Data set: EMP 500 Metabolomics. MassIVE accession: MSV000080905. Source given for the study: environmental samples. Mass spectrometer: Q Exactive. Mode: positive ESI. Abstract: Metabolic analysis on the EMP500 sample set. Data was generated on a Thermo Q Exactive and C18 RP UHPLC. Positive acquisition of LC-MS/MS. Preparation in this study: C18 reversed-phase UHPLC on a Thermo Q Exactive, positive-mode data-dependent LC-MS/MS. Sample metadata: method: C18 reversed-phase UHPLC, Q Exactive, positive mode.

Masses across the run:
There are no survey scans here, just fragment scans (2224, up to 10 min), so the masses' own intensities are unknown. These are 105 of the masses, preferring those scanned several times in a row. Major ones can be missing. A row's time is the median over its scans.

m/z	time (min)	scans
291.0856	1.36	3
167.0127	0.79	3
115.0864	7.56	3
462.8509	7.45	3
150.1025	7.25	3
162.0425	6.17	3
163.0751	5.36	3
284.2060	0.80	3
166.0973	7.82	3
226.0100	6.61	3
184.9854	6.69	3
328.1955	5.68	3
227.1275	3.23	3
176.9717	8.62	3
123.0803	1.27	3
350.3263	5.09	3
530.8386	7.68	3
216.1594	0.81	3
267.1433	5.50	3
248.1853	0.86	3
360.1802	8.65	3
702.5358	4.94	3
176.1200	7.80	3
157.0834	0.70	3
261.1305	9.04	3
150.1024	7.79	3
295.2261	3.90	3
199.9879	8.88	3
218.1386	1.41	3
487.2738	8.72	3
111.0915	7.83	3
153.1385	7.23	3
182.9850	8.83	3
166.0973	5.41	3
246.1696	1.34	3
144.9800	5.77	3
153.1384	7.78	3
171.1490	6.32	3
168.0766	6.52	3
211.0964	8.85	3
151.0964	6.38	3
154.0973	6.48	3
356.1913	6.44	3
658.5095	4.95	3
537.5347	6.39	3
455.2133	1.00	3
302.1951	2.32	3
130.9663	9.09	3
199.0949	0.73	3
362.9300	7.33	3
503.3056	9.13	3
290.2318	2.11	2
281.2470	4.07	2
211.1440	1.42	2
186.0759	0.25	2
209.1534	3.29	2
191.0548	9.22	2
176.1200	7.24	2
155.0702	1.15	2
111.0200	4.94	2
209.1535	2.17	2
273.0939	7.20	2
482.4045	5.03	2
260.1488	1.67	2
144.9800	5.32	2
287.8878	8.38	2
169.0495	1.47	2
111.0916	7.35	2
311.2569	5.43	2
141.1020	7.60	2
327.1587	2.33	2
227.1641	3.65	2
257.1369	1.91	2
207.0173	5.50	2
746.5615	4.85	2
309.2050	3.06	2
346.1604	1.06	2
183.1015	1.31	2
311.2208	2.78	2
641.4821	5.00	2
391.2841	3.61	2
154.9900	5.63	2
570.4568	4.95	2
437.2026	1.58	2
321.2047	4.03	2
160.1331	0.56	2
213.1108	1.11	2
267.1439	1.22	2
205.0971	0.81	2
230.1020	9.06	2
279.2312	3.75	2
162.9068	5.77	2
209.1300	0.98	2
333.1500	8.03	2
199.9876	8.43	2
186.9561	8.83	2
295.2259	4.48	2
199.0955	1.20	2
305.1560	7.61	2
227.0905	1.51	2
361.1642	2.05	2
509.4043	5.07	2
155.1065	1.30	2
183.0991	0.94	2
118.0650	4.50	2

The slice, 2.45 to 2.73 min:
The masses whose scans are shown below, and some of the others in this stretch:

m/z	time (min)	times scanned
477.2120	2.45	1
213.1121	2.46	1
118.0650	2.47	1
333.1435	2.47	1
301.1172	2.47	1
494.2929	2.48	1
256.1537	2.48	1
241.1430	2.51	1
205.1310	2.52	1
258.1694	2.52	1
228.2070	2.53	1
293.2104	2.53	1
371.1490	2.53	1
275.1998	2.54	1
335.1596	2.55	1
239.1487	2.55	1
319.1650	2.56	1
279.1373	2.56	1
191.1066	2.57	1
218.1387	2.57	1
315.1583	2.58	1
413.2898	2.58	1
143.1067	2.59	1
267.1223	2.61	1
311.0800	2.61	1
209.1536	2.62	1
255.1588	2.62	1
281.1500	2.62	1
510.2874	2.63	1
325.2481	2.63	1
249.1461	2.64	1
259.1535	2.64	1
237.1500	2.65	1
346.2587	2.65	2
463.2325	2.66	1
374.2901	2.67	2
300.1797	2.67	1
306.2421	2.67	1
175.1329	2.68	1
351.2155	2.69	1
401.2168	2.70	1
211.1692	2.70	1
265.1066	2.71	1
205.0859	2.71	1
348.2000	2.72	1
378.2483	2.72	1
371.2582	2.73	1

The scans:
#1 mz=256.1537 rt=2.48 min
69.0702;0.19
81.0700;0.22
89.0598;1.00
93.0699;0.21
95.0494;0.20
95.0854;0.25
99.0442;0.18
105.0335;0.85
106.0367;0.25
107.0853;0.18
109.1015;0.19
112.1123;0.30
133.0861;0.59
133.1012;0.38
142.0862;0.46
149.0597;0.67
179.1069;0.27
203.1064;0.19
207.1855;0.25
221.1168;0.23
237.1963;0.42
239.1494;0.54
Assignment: Ion formula C13H22NO4+; adduct and structure open. This scan alone may not settle the call. Estimated probability 0.97.
Peak formulas, by exact mass: 221.1168: C13H17O3+ loss of H2O + NH3; 203.1064: C13H15O2+ loss of 2 H2O + NH3; 179.1069: C11H15O2+ loss of C2H7NO2; 133.1012: C10H13+; 133.0861: C6H13O3+; 109.1015: C8H13+; 107.0853: C8H11+; 105.0335: C7H5O+; 99.0442: C5H7O2+; 95.0854: C7H11+; 95.0494: C6H7O+; 93.0699: C7H9+; 89.0598: C4H9O2+; 81.0700: C6H9+; 69.0702: C5H9+

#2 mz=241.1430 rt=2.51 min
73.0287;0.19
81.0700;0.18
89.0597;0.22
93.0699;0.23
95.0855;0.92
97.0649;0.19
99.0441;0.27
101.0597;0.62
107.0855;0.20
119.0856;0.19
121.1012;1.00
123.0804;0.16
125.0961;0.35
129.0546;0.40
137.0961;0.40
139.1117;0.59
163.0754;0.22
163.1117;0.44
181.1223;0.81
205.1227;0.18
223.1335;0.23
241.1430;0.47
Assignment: Ion formula C13H21O4+; adduct and structure open. Estimated probability 0.99.
Peak formulas, by exact mass: 241.1430: C13H21O4+ (precursor); 223.1335: C13H19O3+ loss of H2O; 205.1227: C13H17O2+ loss of 2 H2O; 181.1223: C11H17O2+ loss of C2H4O2; 163.1117: C11H15O+ loss of C2H6O3; 163.0754: C10H11O2+; 139.1117: C9H15O+; 137.0961: C9H13O+; 129.0546: C6H9O3+; 125.0961: C8H13O+; 123.0804: C8H11O+; 121.1012: C9H13+; 119.0856: C9H11+; 107.0855: C8H11+; 101.0597: C5H9O2+; 99.0441: C5H7O2+; 97.0649: C6H9O+; 95.0855: C7H11+; 93.0699: C7H9+; 89.0597: C4H9O2+; 81.0700: C6H9+; 73.0287: C3H5O2+

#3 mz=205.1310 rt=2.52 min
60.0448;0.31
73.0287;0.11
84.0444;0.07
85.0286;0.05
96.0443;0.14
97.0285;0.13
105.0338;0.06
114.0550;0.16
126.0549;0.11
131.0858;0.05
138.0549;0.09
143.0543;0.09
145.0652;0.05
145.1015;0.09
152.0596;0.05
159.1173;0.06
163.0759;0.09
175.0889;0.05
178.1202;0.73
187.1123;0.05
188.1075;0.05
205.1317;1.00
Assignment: Ion formula probably C10H18N2NaO+. This scan alone may not settle the call. Estimated probability 0.81.
Peak formulas, by exact mass: 205.1317: C10H18N2NaO+ (precursor); 178.1202: C9H17NNaO+ loss of HCN; 131.0858: C10H11+; 105.0338: C7H5O+; 96.0443: C5H6NO+; 84.0444: C4H6NO+; 60.0448: C2H6NO+

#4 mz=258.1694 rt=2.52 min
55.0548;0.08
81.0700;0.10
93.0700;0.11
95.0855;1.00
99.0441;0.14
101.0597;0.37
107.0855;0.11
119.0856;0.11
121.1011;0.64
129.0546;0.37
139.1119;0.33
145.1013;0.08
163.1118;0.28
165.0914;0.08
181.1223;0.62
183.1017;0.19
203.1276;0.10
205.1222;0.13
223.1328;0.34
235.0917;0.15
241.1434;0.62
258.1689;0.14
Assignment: Ion formula C13H24NO4+; adduct and structure open. Estimated probability 1.00.
Peak formulas, by exact mass: 258.1689: C13H24NO4+ (precursor); 241.1434: C13H21O4+ loss of NH3; 223.1328: C13H19O3+ loss of H2O + NH3; 205.1222: C13H17O2+ loss of 2 H2O + NH3; 203.1276: C10H19O4+ loss of C3H5N; 183.1017: C10H15O3+ loss of C3H9NO; 181.1223: C11H17O2+ loss of C2H7NO2; 165.0914: C10H13O2+; 163.1118: C11H15O+; 145.1013: C11H13+; 139.1119: C9H15O+; 129.0546: C6H9O3+; 121.1011: C9H13+; 119.0856: C9H11+; 107.0855: C8H11+; 101.0597: C5H9O2+; 99.0441: C5H7O2+; 95.0855: C7H11+; 93.0700: C7H9+; 81.0700: C6H9+; 55.0548: C4H7+

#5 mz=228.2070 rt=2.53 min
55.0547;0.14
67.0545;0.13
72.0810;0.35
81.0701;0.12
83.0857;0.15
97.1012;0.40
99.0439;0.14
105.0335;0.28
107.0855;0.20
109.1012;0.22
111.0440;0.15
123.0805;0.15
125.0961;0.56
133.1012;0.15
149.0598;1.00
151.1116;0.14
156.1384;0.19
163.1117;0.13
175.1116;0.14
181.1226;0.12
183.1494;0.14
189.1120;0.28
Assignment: Ion formula probably C12H26N3O+. This scan alone may not settle the call. Estimated probability 0.90.
Peak formulas, by exact mass: 183.1494: C10H19N2O+ loss of C2H7N; 156.1384: C9H18NO+ loss of C3H8N2; 125.0961: C8H13O+; 123.0805: C8H11O+; 109.1012: C8H13+; 107.0855: C8H11+; 105.0335: C7H5O+; 97.1012: C7H13+; 83.0857: C6H11+; 81.0701: C6H9+; 72.0810: C4H10N+; 67.0545: C5H7+; 55.0547: C4H7+

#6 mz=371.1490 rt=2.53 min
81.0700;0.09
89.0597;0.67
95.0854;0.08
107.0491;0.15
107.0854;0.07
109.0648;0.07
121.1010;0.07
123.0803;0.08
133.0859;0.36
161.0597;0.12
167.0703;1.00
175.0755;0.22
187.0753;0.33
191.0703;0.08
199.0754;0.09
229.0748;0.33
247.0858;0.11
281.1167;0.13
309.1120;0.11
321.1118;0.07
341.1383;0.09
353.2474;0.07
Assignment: C21H23O6+; most likely C21H22O6 as [M+H]+. No structure assigned. Estimated probability 0.90.
Peak formulas, by exact mass: 341.1383: C20H21O5+ loss of CH2O; 321.1118: C20H17O4+; 309.1120: C19H17O4+ loss of C2H6O2; 281.1167: C18H17O3+ loss of C3H6O3; 199.0754: C13H11O2+; 191.0703: C11H11O3+; 187.0753: C12H11O2+; 175.0755: C11H11O2+; 167.0703: C9H11O3+; 161.0597: C10H9O2+; 123.0803: C8H11O+; 121.1010: C9H13+; 109.0648: C7H9O+; 107.0854: C8H11+; 107.0491: C7H7O+; 95.0854: C7H11+; 81.0700: C6H9+

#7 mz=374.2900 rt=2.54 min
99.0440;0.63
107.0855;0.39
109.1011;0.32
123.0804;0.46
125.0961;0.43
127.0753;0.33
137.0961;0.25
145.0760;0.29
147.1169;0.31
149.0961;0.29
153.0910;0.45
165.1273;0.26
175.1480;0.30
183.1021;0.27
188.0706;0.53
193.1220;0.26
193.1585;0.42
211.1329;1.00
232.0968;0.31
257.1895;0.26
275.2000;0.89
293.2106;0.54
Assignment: Ion formula probably C20H40NO5+. This spectrum alone may not be enough to confirm it. Estimated probability 0.52.
Peak formulas, by exact mass: 293.2106: C18H29O3+; 275.2000: C18H27O2+; 257.1895: C18H25O+; 193.1585: C13H21O+; 193.1220: C12H17O2+; 183.1021: C10H15O3+; 175.1480: C13H19+; 165.1273: C11H17O+; 153.0910: C9H13O2+; 149.0961: C10H13O+; 147.1169: C11H15+; 137.0961: C9H13O+; 127.0753: C7H11O2+; 125.0961: C8H13O+; 123.0804: C8H11O+; 109.1011: C8H13+; 107.0855: C8H11+; 99.0440: C5H7O2+

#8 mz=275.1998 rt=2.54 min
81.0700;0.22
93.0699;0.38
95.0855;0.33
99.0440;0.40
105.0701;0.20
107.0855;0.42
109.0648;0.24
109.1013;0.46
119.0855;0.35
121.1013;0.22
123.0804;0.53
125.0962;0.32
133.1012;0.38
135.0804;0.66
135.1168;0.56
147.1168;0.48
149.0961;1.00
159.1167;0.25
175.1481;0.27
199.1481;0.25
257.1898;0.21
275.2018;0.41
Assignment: Ion formula C18H27O2+; adduct and structure open. Estimated probability 1.00.
Peak formulas, by exact mass: 275.2018: C18H27O2+ (precursor); 257.1898: C18H25O+ loss of H2O; 199.1481: C15H19+ loss of C3H8O2; 175.1481: C13H19+; 159.1167: C12H15+; 149.0961: C10H13O+; 147.1168: C11H15+; 135.1168: C10H15+; 135.0804: C9H11O+; 133.1012: C10H13+; 125.0962: C8H13O+; 123.0804: C8H11O+; 121.1013: C9H13+; 119.0855: C9H11+; 109.1013: C8H13+; 109.0648: C7H9O+; 107.0855: C8H11+; 105.0701: C8H9+; 99.0440: C5H7O2+; 95.0855: C7H11+; 93.0699: C7H9+; 81.0700: C6H9+

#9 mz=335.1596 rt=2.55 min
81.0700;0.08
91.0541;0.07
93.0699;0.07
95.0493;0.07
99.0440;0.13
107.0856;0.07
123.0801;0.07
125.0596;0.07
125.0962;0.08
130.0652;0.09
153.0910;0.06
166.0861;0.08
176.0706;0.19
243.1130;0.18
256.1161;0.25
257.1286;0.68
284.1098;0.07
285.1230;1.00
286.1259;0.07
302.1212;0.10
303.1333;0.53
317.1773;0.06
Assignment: C17H23N2O5+; most likely C17H22N2O5 as [M+H]+. No structure assigned. Estimated probability 0.82.
Peak formulas, by exact mass: 303.1333: C16H19N2O4+ loss of CH4O; 285.1230: C16H17N2O3+; 257.1286: C15H17N2O2+ loss of C2H6O3; 243.1130: C14H15N2O2+ loss of C3H8O3; 176.0706: C10H10NO2+; 166.0861: C9H12NO2+; 153.0910: C9H13O2+; 130.0652: C9H8N+; 125.0962: C8H13O+; 125.0596: C7H9O2+; 123.0801: C8H11O+; 107.0856: C8H11+; 99.0440: C5H7O2+; 95.0493: C6H7O+; 93.0699: C7H9+; 91.0541: C7H7+; 81.0700: C6H9+

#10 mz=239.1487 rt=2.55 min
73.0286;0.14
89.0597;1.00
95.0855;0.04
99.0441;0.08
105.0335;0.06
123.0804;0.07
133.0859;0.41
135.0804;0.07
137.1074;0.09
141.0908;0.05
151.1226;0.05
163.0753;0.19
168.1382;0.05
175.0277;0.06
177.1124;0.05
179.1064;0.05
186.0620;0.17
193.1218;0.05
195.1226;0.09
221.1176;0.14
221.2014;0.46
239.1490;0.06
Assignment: Tentatively pentaethylene glycol, OCCOCCOCCOCCOCCO or a related isomer (C10H22O6, [M+H]+). Estimated probability 0.58.
Possible structures for C10H22O6 [M+H]+ (probability): 0.43 pentaethylene glycol, OCCOCCOCCOCCOCCO; 0.57 not listed
Peak formulas, by exact mass: 239.1490: C10H23O6+ (precursor); 195.1226: C8H19O5+ loss of C2H4O; 177.1124: C8H17O4+ loss of C2H6O2; 141.0908: C8H13O2+; 135.0804: C9H11O+; 133.0859: C6H13O3+; 123.0804: C8H11O+; 105.0335: C7H5O+; 99.0441: C5H7O2+; 95.0855: C7H11+; 89.0597: C4H9O2+; 73.0286: C3H5O2+

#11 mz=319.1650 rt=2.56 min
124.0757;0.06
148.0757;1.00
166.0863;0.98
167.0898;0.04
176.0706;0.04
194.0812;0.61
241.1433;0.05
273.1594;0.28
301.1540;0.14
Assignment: C17H23N2O4+; most likely C17H22N2O4 as [M+H]+. No structure assigned. Estimated probability 0.94.
Peak formulas, by exact mass: 301.1540: C17H21N2O3+ loss of H2O; 273.1594: C16H21N2O2+ loss of CH2O2; 241.1433: C13H21O4+ loss of C4H2N2; 194.0812: C10H12NO3+; 176.0706: C10H10NO2+; 166.0863: C9H12NO2+; 148.0757: C9H10NO+; 124.0757: C7H10NO+

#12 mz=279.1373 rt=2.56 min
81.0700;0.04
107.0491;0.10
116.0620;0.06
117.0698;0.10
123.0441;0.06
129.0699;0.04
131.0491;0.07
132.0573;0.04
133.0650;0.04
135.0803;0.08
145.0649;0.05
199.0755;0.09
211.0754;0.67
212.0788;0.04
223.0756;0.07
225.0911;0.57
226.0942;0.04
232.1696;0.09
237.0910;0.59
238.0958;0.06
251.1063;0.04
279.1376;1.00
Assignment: Tentatively Oc1ccc2cc1Oc1ccc(cc1)CCC=CC=CC2 or a related isomer (C19H18O2, [M+H]+). Estimated probability 0.51.
Possible structures for C19H18O2 [M+H]+ (probability): 0.41 Oc1ccc2cc1Oc1ccc(cc1)CCC=CC=CC2; 0.03 Oc1ccc2cc1-c1cc(ccc1O)CCC=CC=CC2; 0.56 not listed
Peak formulas, by exact mass: 279.1376: C19H19O2+ (precursor); 251.1063: C17H15O2+ loss of C2H4; 237.0910: C16H13O2+ loss of C3H6; 225.0911: C15H13O2+ loss of C4H6; 223.0756: C15H11O2+ loss of C4H8; 211.0754: C14H11O2+ loss of C5H8; 199.0755: C13H11O2+ loss of C6H8; 145.0649: C10H9O+; 135.0803: C9H11O+; 133.0650: C9H9O+; 131.0491: C9H7O+; 129.0699: C10H9+; 123.0441: C7H7O2+; 117.0698: C9H9+; 107.0491: C7H7O+; 81.0700: C6H9+

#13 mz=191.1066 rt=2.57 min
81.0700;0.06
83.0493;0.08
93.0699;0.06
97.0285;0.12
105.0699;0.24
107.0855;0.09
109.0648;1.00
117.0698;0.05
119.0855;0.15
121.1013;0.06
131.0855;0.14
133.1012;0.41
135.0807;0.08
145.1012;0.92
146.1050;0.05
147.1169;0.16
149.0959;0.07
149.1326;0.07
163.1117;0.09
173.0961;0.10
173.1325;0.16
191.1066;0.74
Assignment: Ion formula C12H15O2+; adduct and structure open. Estimated probability 1.00.
Peak formulas, by exact mass: 191.1066: C12H15O2+ (precursor); 173.0961: C12H13O+ loss of H2O; 163.1117: C11H15O+ loss of CO; 149.0959: C10H13O+ loss of C2H2O; 147.1169: C11H15+ loss of CO2; 145.1012: C11H13+ loss of CH2O2; 135.0807: C9H11O+ loss of C3H4O; 133.1012: C10H13+ loss of C2H2O2; 131.0855: C10H11+ loss of C2H4O2; 121.1013: C9H13+ loss of C3H2O2; 119.0855: C9H11+ loss of C3H4O2; 117.0698: C9H9+ loss of C3H6O2; 109.0648: C7H9O+ loss of C5H6O; 107.0855: C8H11+ loss of C4H4O2; 105.0699: C8H9+ loss of C4H6O2; 97.0285: C5H5O2+ loss of C7H10; 93.0699: C7H9+ loss of C5H6O2; 83.0493: C5H7O+; 81.0700: C6H9+

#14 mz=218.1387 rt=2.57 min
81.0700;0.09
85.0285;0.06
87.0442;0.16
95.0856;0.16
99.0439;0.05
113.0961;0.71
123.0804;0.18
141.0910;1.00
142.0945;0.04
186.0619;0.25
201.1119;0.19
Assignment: C10H20NO4+; most likely C10H16O4 as [M+NH4]+. No structure assigned. Estimated probability 0.96.
Peak formulas, by exact mass: 201.1119: C10H17O4+ loss of NH3; 141.0910: C8H13O2+ loss of C2H7NO2; 123.0804: C8H11O+; 113.0961: C7H13O+; 99.0439: C5H7O2+; 95.0856: C7H11+; 87.0442: C4H7O2+; 85.0285: C4H5O2+; 81.0700: C6H9+

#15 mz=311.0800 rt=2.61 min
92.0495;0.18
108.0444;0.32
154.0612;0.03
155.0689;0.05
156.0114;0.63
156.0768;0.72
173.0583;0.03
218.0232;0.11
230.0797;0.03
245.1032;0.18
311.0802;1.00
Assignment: Putatively Sulfadimethoxine (C12H14N4O4S, [M+H]+): c1cc(N)ccc1S(=O)(=O)Nc1cc(OC)nc(OC)n1 The spectrum does not separate it from Sulfadoxine (COc1ncnc(NS(=O)(=O)c2ccc(N)cc2)c1OC). (Benzene and substituted derivatives).
Peak formulas, by exact mass: 311.0802: C12H15N4O4S+ (precursor); 245.1032: C12H13N4O2+ loss of H2O2S; 218.0232: C6H8N3O4S+ loss of C6H7N; 156.0768: C6H10N3O2+; 156.0114: C6H6NO2S+; 154.0612: C6H8N3O2+; 108.0444: C6H6NO+; 92.0495: C6H6N+

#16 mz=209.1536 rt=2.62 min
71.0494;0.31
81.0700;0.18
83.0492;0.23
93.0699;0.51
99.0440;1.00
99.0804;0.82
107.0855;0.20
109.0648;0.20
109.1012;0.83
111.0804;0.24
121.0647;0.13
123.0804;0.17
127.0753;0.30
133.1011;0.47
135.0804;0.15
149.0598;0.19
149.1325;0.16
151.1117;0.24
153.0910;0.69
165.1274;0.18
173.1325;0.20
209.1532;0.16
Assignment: Ion formula C13H21O2+; adduct and structure open. Estimated probability 1.00.
Peak formulas, by exact mass: 209.1532: C13H21O2+ (precursor); 173.1325: C13H17+ loss of 2 H2O; 165.1274: C11H17O+ loss of C2H4O; 153.0910: C9H13O2+ loss of C4H8; 151.1117: C10H15O+ loss of C3H6O; 149.1325: C11H17+ loss of C2H4O2; 135.0804: C9H11O+ loss of C4H10O; 133.1011: C10H13+ loss of C3H8O2; 127.0753: C7H11O2+ loss of C6H10; 123.0804: C8H11O+ loss of C5H10O; 121.0647: C8H9O+ loss of C5H12O; 111.0804: C7H11O+ loss of C6H10O; 109.1012: C8H13+; 109.0648: C7H9O+; 107.0855: C8H11+; 99.0804: C6H11O+; 99.0440: C5H7O2+; 93.0699: C7H9+; 83.0492: C5H7O+; 81.0700: C6H9+; 71.0494: C4H7O+

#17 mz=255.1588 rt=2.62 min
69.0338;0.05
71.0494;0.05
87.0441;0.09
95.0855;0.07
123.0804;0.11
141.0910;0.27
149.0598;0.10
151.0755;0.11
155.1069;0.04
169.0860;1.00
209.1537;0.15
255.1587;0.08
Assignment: Ion formula C14H23O4+; adduct and structure open. Estimated probability 1.00.
Peak formulas, by exact mass: 255.1587: C14H23O4+ (precursor); 209.1537: C13H21O2+ loss of CH2O2; 169.0860: C9H13O3+ loss of C5H10O; 155.1069: C9H15O2+; 151.0755: C9H11O2+; 141.0910: C8H13O2+; 123.0804: C8H11O+; 95.0855: C7H11+; 87.0441: C4H7O2+; 71.0494: C4H7O+; 69.0338: C4H5O+

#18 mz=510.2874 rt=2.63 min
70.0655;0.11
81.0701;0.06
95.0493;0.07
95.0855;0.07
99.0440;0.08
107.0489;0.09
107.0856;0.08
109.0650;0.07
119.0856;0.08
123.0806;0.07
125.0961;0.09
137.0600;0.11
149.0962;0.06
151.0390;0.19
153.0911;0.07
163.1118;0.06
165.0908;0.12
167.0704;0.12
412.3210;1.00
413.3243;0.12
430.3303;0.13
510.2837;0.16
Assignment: Ion formula probably C21H45NNaO11+. This ion alone may not settle the call. Some main peaks are unassigned, so the spectrum may be mixed.

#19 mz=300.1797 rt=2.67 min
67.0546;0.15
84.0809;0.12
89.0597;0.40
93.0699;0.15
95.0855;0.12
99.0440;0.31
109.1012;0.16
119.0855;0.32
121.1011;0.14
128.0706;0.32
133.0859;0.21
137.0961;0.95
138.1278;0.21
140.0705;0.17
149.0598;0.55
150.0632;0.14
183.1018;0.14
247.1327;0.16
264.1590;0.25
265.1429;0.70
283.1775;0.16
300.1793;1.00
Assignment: Ion formula C15H26NO5+; adduct and structure open. Estimated probability 1.00.
Peak formulas, by exact mass: 300.1793: C15H26NO5+ (precursor); 283.1775: C15H25NO4+•; 265.1429: C15H21O4+ loss of H2O + NH3; 264.1590: C15H22NO3+ loss of 2 H2O; 247.1327: C15H19O3+ loss of 2 H2O + NH3; 183.1018: C10H15O3+; 149.0598: C9H9O2+; 137.0961: C9H13O+; 133.0859: C6H13O3+; 121.1011: C9H13+; 119.0855: C9H11+; 109.1012: C8H13+; 99.0440: C5H7O2+; 95.0855: C7H11+; 93.0699: C7H9+; 89.0597: C4H9O2+; 67.0546: C5H7+

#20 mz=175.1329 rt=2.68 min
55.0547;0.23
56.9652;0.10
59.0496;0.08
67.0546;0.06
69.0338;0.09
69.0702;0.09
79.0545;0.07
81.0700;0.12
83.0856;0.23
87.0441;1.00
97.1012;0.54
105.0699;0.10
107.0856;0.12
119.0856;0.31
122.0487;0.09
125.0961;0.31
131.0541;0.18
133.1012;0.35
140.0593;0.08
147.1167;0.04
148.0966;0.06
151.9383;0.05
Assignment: C9H19O3+; most likely C9H18O3 as [M+H]+. No structure assigned. Estimated probability 0.96.
Peak formulas, by exact mass: 125.0961: C8H13O+; 107.0856: C8H11+; 105.0699: C8H9+; 97.1012: C7H13+ loss of C2H6O3; 87.0441: C4H7O2+ loss of C5H12O; 83.0856: C6H11+ loss of C3H8O3; 81.0700: C6H9+; 79.0545: C6H7+; 69.0702: C5H9+; 69.0338: C4H5O+; 67.0546: C5H7+; 59.0496: C3H7O+; 55.0547: C4H7+

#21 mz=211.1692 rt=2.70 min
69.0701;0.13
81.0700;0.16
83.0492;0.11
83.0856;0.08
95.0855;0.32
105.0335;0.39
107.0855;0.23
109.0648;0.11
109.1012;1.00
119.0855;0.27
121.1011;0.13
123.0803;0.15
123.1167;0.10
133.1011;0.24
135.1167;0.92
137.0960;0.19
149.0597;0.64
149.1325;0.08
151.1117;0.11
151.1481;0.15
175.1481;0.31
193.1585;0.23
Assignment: C13H23O2+; most likely C13H22O2 as [M+H]+. No structure assigned. Estimated probability 0.97.
Peak formulas, by exact mass: 193.1585: C13H21O+ loss of H2O; 175.1481: C13H19+ loss of 2 H2O; 151.1481: C11H19+ loss of C2H4O2; 151.1117: C10H15O+ loss of C3H8O; 149.1325: C11H17+ loss of C2H6O2; 137.0960: C9H13O+ loss of C4H10O; 135.1167: C10H15+ loss of C3H8O2; 133.1011: C10H13+; 123.1167: C9H15+ loss of C4H8O2; 123.0803: C8H11O+ loss of C5H12O; 121.1011: C9H13+ loss of C4H10O2; 109.1012: C8H13+; 109.0648: C7H9O+; 107.0855: C8H11+; 95.0855: C7H11+; 83.0856: C6H11+; 83.0492: C5H7O+; 81.0700: C6H9+; 69.0701: C5H9+

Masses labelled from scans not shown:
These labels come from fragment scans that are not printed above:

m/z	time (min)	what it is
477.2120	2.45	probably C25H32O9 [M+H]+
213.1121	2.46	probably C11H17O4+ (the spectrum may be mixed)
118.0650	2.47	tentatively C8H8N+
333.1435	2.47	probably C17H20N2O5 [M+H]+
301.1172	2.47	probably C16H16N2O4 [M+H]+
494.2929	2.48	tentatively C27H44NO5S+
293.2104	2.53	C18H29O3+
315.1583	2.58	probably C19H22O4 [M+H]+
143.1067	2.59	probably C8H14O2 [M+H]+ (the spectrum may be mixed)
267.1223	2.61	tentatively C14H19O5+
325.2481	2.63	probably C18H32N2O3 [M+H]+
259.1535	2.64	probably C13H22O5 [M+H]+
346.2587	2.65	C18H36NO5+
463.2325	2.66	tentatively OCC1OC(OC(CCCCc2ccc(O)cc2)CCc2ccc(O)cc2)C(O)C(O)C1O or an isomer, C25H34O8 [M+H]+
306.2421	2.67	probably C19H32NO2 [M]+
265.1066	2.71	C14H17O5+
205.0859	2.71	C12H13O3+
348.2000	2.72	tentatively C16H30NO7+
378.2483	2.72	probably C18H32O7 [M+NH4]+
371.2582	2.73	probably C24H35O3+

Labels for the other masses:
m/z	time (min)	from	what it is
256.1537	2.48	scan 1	probably C13H22NO4+
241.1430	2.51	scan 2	C13H21O4+
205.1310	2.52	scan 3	tentatively C10H18N2NaO+
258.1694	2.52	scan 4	C13H24NO4+
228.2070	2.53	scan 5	tentatively C12H26N3O+
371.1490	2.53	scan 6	probably C21H22O6 [M+H]+
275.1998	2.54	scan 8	C18H27O2+
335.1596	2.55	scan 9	probably C17H22N2O5 [M+H]+
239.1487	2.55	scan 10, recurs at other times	tentatively pentaethylene glycol or an isomer, C10H22O6 [M+H]+, usually a lab contaminant (perhaps background, or a peak's tail)
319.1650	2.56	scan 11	probably C17H22N2O4 [M+H]+
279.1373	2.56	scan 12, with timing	tentatively Oc1ccc2cc1Oc1ccc(cc1)CCC=CC=CC2 or an isomer, C19H18O2 [M+H]+, though it may just be [M+H-2H2O]+ of the molecule that gives 315.1583 (C19H22O4)
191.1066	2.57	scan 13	C12H15O2+
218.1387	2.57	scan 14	probably C10H16O4 [M+NH4]+
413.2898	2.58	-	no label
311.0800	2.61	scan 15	putatively Sulfadimethoxine or an isomer, C12H14N4O4S [M+H]+, often an added standard
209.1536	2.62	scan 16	C13H21O2+
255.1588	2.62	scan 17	C14H23O4+
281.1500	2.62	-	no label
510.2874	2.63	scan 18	tentatively C21H45NNaO11+ (the spectrum may be mixed)
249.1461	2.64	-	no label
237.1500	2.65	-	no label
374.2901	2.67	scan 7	tentatively C20H40NO5+
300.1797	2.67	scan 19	C15H26NO5+
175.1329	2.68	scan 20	probably C9H18O3 [M+H]+
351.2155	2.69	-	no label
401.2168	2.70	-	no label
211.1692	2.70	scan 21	probably C13H22O2 [M+H]+